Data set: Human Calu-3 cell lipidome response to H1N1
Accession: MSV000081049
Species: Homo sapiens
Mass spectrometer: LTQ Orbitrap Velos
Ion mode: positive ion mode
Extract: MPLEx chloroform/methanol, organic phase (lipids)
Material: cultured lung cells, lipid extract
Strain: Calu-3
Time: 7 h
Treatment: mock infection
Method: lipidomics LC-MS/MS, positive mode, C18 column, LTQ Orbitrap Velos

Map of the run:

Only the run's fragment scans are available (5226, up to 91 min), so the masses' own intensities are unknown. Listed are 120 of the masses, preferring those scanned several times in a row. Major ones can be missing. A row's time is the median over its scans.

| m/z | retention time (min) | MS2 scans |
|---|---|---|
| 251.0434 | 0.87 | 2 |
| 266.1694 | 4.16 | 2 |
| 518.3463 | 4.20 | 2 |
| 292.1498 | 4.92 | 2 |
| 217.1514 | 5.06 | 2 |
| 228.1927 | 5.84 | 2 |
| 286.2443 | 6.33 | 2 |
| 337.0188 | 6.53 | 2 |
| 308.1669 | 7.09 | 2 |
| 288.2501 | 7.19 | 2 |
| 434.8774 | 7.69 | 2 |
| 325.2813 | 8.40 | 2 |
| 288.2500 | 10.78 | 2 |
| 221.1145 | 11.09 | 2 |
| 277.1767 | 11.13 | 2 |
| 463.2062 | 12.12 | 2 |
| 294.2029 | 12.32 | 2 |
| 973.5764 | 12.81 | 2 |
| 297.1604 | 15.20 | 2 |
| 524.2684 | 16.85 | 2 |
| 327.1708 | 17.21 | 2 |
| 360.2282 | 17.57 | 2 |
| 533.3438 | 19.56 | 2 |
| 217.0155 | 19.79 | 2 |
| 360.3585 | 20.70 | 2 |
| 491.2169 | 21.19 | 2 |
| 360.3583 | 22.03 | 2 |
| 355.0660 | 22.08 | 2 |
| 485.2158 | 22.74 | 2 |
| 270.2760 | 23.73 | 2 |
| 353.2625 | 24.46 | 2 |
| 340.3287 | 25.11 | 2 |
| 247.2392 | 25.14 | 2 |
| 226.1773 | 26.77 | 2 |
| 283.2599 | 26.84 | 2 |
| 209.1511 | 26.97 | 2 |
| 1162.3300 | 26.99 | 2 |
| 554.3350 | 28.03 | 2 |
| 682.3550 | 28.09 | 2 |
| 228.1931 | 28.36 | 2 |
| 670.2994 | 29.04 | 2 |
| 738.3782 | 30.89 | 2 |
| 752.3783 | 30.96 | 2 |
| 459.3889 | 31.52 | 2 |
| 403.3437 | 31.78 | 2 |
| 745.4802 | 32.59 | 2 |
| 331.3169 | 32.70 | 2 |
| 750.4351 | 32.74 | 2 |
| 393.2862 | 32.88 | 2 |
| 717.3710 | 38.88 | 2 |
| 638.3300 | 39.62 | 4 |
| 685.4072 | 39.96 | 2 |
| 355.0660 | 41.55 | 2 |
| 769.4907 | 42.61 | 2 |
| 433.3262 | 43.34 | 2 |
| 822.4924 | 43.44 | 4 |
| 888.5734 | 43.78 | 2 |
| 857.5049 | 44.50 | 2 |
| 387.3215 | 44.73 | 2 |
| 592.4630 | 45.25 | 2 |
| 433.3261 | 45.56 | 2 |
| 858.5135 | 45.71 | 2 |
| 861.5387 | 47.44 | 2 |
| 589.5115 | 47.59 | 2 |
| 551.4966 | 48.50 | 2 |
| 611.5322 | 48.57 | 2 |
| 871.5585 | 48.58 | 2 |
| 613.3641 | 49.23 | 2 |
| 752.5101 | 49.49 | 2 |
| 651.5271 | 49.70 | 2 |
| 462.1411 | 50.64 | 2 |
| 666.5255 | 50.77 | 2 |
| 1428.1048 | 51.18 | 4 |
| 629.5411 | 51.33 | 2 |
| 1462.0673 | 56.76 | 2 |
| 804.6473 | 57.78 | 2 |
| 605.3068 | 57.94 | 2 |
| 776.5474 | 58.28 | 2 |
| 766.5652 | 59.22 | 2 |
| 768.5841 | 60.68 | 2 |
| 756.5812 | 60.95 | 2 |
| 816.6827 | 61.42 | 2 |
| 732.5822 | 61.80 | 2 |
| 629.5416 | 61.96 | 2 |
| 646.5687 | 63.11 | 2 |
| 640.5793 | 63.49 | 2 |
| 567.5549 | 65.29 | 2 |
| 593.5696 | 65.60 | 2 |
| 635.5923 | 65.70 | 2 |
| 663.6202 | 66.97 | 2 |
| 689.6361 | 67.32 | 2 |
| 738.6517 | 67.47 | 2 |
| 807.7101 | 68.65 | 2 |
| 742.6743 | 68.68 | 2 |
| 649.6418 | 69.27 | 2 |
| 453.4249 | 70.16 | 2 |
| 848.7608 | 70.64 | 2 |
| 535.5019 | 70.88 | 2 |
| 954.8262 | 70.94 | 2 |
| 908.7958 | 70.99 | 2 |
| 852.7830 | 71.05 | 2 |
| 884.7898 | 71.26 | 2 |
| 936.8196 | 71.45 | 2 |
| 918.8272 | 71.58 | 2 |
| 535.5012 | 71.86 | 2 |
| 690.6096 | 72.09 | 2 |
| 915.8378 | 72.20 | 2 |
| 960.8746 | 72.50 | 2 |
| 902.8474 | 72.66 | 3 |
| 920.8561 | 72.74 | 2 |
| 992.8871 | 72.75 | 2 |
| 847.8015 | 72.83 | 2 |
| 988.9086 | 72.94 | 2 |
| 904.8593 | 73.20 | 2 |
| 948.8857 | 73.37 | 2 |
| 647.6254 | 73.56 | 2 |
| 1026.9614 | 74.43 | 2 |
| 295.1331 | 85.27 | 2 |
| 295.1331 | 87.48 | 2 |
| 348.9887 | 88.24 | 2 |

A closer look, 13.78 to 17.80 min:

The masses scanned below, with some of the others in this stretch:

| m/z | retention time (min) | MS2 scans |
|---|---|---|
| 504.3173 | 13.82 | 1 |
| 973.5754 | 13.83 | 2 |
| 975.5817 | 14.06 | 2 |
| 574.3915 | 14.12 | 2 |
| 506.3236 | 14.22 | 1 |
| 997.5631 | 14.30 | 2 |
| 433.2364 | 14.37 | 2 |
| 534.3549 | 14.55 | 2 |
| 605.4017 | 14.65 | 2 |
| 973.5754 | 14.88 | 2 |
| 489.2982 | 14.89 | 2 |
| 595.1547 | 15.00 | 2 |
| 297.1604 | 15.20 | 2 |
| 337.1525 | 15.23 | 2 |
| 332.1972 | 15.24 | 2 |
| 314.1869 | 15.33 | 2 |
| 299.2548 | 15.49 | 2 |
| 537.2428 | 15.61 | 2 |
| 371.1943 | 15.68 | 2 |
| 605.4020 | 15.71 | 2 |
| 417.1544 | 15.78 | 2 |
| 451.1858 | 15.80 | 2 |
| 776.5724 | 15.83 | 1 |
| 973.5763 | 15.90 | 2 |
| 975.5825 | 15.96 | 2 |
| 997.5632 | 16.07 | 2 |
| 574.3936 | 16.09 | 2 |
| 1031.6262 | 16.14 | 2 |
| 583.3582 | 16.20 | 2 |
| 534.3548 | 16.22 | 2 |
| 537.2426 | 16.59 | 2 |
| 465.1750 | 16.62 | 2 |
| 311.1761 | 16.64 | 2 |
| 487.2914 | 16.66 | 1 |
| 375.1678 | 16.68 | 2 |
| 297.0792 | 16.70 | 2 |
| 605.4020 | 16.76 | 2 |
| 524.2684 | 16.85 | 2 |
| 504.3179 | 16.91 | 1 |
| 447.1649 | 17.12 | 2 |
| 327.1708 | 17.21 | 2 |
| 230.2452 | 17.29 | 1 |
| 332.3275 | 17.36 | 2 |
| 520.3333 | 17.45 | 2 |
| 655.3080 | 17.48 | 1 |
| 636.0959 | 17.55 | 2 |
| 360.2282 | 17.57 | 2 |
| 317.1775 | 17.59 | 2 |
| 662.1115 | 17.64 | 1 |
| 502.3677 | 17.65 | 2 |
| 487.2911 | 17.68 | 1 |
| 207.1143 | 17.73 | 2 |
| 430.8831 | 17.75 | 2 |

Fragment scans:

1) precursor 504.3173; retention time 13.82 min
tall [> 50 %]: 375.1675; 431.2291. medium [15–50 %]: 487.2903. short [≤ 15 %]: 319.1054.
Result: Neutral losses: NH3 to 487.2903. No confident formula. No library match.

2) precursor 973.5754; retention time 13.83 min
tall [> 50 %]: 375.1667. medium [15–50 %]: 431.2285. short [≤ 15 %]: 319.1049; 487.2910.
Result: Tentative composition C54H82N2NaO12+. A better scan would help confirm this. Estimated probability 0.71.
Peaks:
  m/z 319.1049 C17H16N2NaO3+

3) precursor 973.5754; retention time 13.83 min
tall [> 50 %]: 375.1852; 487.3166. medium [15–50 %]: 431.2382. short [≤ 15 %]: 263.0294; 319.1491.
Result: Tentative composition C54H82N2NaO12+. Estimated probability 0.73.
Peaks:
  m/z 263.0294 C11H7N2O6+

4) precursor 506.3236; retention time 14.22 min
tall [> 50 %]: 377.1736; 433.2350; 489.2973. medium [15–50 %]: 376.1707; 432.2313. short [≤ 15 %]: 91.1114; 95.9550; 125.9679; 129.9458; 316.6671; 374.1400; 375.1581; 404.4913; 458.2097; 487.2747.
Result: Neutral losses: NH3 to 489.2973. Ranked ion formulas (unconfirmed): C25H49NO7P+, score 0.71; C30H45NNaO4+, score 0.11. If C25H49NO7P+: peaks explained: 489.2973 C25H46O7P+, 433.2350 C21H38O7P+, 377.1736 C17H30O7P+. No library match.

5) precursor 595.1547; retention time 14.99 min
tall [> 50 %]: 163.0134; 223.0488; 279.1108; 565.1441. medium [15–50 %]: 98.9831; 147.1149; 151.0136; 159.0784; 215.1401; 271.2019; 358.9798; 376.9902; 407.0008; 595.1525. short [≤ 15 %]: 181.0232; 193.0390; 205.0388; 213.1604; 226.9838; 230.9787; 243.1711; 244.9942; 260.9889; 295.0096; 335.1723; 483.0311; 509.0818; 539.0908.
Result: Neutral losses: CH2O to 565.1441, C4H8 to 539.0908. Ranked ion formulas (unconfirmed): C27H28N2NaO12+, score 0.09. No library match.

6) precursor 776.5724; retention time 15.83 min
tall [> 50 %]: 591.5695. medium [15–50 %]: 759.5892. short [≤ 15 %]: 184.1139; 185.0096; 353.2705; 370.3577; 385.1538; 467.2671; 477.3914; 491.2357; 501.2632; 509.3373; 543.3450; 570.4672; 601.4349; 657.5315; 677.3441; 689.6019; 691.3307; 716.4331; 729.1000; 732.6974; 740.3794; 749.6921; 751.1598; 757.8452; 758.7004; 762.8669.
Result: Tentative composition C38H82NO14+. A better scan would help confirm this.

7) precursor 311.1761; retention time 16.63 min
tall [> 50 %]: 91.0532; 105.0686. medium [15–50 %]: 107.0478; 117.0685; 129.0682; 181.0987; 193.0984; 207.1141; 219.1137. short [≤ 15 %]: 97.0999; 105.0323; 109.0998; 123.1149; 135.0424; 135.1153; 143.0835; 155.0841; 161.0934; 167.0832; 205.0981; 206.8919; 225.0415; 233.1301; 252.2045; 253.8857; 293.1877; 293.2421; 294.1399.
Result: Tentative composition C19H23N2O2+. A better scan would help confirm this.

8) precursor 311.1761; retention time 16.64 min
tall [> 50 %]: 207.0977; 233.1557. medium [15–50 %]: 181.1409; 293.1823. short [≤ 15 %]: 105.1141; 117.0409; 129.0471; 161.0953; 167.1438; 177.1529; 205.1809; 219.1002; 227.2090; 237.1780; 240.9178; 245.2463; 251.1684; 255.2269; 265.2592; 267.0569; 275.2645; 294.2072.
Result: Tentative composition C19H23N2O2+. A better scan would help confirm this. Much of the strong signal is not assigned to this ion.

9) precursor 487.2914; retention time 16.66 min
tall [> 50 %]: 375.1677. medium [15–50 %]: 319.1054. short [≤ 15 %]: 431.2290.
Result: Neutral losses: C4H8 to 431.2290. Ranked ion formulas (unconfirmed): C26H39N4O5+, score 0.17. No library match.

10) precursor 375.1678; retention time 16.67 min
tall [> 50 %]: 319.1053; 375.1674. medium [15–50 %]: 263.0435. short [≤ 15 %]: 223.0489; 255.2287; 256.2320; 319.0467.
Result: Neutral losses: C4H8 to 319.1053. Ranked ion formulas (unconfirmed): C16H28N2O6P+, score 0.27. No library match.

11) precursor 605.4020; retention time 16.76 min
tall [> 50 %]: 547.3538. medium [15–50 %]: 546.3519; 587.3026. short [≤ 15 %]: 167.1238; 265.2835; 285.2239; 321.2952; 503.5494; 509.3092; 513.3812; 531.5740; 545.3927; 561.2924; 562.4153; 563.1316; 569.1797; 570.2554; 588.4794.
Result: Tentative composition C33H58NaO8+. Much of the strong signal is not assigned to this ion.

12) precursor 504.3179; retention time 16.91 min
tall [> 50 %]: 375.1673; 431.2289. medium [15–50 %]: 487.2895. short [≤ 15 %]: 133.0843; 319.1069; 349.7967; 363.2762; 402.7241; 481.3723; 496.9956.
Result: Neutral losses: NH3 to 487.2895. Ranked ion formulas (unconfirmed): C26H50NO4S2+, score 0.40. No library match.

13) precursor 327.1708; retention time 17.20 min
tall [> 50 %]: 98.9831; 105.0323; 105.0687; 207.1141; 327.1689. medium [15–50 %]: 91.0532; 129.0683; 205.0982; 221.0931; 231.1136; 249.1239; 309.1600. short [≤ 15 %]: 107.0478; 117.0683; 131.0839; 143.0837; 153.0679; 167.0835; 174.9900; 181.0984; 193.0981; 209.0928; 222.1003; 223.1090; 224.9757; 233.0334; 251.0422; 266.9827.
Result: Tentative composition C19H23N2O3+. A better scan would help confirm this.

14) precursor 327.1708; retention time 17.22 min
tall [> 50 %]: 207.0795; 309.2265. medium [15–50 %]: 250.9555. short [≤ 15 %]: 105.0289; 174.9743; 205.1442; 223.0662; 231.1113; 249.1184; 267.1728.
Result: Tentative composition C19H23N2O3+. A better scan would help confirm this. Estimated probability 0.68.
Peaks:
  m/z 105.0289 C2H5N2O3+
  m/z 207.0795 C15H11O+

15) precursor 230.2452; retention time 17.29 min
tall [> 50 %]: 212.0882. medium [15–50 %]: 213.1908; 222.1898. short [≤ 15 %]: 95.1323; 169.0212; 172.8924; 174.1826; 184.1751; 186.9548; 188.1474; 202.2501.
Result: Neutral losses: CO to 202.2501, C4H8 to 174.1826. No confident formula. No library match.

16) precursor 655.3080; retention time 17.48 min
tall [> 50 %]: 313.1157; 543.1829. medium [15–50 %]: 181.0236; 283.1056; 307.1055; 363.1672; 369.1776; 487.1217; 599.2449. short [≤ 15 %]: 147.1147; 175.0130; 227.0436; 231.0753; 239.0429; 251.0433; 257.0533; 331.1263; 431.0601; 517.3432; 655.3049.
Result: Neutral losses: C4H8 to 599.2449. Ranked ion formulas (unconfirmed): C31H47N2O13+, score 0.09. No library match.

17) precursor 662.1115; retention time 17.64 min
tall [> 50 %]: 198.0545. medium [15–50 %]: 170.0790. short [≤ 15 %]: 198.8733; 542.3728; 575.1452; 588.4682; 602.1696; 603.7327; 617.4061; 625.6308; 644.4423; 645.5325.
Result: No confident formula. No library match.

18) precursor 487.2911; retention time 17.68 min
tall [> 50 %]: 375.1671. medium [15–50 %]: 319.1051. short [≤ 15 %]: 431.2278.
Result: Neutral losses: C4H8 to 431.2278. Ranked ion formulas (unconfirmed): C26H39N4O5+, score 0.12. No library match.

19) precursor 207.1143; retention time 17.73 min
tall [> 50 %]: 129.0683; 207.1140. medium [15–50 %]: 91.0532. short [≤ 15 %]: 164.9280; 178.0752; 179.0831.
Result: Neutral losses: C6H6 to 129.0683. Ranked ion formulas (unconfirmed): C14H16Na+, score 0.13. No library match.

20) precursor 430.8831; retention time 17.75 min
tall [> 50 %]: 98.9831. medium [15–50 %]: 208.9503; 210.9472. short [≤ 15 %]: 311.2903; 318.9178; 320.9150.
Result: Likely inorganic or metal-containing ion. Estimated probability 0.80.

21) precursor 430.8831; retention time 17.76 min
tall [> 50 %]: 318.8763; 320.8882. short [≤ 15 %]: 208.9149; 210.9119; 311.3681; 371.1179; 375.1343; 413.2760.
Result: Likely inorganic or metal-containing ion. A better scan would help confirm this. Estimated probability 0.78.

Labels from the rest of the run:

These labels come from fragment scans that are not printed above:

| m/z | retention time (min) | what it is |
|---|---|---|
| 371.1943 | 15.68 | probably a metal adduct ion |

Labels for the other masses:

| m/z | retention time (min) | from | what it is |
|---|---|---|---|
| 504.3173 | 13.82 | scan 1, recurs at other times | unlabelled (perhaps background, or a peak's tail) |
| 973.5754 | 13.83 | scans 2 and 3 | tentatively C54H82N2NaO12+ |
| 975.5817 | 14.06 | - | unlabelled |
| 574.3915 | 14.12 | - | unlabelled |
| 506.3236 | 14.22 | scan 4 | unlabelled |
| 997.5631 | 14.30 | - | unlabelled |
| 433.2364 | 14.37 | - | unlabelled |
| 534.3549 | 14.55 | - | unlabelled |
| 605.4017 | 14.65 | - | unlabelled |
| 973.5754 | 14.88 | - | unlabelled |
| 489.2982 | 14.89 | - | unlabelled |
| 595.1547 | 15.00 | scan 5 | unlabelled |
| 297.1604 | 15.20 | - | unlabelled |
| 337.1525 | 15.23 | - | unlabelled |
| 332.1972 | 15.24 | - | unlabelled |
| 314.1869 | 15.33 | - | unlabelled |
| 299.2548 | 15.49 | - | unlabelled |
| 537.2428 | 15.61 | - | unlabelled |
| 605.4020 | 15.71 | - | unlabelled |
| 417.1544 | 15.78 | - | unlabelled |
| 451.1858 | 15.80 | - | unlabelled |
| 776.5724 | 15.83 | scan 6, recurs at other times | tentatively C38H82NO14+ (perhaps background, or a peak's tail) |
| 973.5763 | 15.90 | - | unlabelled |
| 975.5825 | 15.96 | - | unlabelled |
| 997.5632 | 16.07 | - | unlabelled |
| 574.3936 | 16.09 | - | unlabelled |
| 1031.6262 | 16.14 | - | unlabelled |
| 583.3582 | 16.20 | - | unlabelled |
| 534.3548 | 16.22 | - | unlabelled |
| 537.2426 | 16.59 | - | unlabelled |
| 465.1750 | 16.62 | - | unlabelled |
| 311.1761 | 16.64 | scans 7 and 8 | tentatively C19H23N2O2+ |
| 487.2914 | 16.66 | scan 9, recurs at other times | unlabelled (perhaps background, or a peak's tail) |
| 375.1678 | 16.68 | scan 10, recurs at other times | unlabelled (perhaps background, or a peak's tail) |
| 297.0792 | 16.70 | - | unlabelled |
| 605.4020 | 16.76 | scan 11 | tentatively C33H58NaO8+ (the spectrum may be mixed) |
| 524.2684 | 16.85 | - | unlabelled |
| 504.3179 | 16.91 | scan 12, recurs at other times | unlabelled (perhaps background, or a peak's tail) |
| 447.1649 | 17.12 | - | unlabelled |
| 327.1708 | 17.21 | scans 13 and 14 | tentatively C19H23N2O3+ |
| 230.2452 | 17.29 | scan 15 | unlabelled |
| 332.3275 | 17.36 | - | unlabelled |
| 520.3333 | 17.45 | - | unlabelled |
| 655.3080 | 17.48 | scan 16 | unlabelled |
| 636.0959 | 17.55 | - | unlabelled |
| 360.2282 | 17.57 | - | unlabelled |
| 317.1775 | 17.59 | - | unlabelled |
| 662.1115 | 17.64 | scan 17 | unlabelled |
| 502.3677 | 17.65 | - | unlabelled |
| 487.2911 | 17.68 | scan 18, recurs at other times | unlabelled (perhaps background, or a peak's tail) |
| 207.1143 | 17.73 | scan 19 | unlabelled |
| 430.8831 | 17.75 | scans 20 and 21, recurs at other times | probably an inorganic or metal-containing ion (perhaps background, or a peak's tail) |